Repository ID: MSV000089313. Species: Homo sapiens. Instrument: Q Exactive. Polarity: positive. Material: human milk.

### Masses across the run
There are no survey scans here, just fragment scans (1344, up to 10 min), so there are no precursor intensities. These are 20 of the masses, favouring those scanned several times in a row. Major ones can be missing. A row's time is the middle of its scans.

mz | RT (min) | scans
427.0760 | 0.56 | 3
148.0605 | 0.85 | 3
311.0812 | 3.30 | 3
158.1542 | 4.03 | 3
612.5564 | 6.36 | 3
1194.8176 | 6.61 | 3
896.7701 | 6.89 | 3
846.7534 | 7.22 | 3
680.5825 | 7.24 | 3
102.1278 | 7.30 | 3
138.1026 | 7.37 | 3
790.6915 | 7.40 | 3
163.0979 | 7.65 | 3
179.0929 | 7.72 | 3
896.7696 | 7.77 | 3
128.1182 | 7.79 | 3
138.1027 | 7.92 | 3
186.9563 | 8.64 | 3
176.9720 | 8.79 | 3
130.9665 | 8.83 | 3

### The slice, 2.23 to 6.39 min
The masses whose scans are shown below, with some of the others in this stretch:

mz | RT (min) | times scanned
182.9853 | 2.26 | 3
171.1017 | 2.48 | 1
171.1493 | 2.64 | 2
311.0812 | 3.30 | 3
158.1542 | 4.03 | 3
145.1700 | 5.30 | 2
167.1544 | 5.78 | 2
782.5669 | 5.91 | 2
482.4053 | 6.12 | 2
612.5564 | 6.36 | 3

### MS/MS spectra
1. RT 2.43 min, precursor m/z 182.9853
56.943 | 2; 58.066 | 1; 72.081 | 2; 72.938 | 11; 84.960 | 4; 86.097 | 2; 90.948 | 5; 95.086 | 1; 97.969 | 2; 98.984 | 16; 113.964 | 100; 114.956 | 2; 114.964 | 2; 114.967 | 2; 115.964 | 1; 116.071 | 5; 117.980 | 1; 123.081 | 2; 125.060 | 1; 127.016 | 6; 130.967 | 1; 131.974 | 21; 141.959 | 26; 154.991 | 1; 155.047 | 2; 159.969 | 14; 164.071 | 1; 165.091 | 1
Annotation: Likely inorganic or metal-containing ion.

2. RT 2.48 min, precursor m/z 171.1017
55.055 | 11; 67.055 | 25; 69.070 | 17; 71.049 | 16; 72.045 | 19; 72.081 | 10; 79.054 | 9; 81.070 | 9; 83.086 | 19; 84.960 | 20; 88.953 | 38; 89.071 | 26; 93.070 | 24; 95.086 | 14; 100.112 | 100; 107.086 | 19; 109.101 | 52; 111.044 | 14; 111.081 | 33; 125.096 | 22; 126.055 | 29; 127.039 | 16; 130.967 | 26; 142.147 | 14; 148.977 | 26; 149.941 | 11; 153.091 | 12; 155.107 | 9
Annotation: Ion C9H15O3+, likely [M+H]+ of C9H14O3; structure open.

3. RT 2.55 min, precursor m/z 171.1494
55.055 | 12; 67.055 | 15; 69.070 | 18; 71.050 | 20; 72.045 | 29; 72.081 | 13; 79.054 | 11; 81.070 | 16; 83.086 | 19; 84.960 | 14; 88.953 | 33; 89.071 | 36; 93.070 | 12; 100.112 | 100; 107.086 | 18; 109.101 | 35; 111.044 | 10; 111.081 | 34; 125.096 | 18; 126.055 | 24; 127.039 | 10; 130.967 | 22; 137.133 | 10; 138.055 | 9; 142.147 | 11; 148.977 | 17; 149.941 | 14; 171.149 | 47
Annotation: Ion C9H19N2O+, likely [M+H]+ of C9H18N2O; structure open.
Peak formulas, by exact mass:
- m/z 55.055 C4H7+
- m/z 67.055 C5H7+
- m/z 69.070 C5H9+
- m/z 71.050 C4H7O+
- m/z 72.045 C3H6NO+ (loss of C6H13N)
- m/z 72.081 C4H10N+ (loss of C5H9NO)
- m/z 79.054 C6H7+
- m/z 81.070 C6H9+ (loss of C3H10N2O)
- m/z 83.086 C6H11+ (loss of C3H8N2O)
- m/z 89.071 C3H9N2O+ (loss of C6H10)
- m/z 93.070 C7H9+
- m/z 100.112 C6H14N+ (loss of C3H5NO)
- m/z 107.086 C8H11+
- m/z 109.101 C8H13+ (loss of CH6N2O)
- m/z 111.081 C7H11O+ (loss of C2H8N2)
- m/z 125.096 C8H13O+ (loss of CH6N2)
- m/z 171.149 C9H19N2O+ (precursor)

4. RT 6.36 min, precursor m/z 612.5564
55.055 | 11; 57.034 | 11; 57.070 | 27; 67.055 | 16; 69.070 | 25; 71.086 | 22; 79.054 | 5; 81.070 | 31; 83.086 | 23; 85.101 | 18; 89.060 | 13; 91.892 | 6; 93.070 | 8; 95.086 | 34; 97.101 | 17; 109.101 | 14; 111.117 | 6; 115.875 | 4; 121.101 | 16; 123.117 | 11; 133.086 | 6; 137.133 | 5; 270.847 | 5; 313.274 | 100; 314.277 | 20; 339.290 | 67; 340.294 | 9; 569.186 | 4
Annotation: Ion C37H74NO5+, likely [M+NH4]+ of C37H70O5; structure open.
Peak formulas, by exact mass:
- m/z 55.055 C4H7+
- m/z 57.034 C3H5O+
- m/z 57.070 C4H9+
- m/z 67.055 C5H7+
- m/z 69.070 C5H9+
- m/z 71.086 C5H11+
- m/z 79.054 C6H7+
- m/z 81.070 C6H9+
- m/z 83.086 C6H11+
- m/z 85.101 C6H13+
- m/z 93.070 C7H9+
- m/z 95.086 C7H11+
- m/z 97.101 C7H13+
- m/z 109.101 C8H13+
- m/z 111.117 C8H15+
- m/z 121.101 C9H13+
- m/z 123.117 C9H15+
- m/z 137.133 C10H17+
- m/z 313.274 C19H37O3+
- m/z 339.290 C21H39O3+

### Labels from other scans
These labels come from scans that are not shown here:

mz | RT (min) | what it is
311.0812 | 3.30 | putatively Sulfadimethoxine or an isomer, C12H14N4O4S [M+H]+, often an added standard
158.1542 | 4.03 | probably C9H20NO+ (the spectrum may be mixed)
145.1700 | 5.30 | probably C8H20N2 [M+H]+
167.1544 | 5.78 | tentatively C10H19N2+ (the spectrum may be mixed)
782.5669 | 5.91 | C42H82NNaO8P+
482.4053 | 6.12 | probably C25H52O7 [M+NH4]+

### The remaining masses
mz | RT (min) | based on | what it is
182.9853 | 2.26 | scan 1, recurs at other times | probably an inorganic or metal-containing ion (perhaps background, or a peak's tail)
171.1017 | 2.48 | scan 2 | probably C9H14O3 [M+H]+
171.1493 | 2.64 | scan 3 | probably C9H18N2O [M+H]+
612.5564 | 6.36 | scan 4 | probably C37H70O5 [M+NH4]+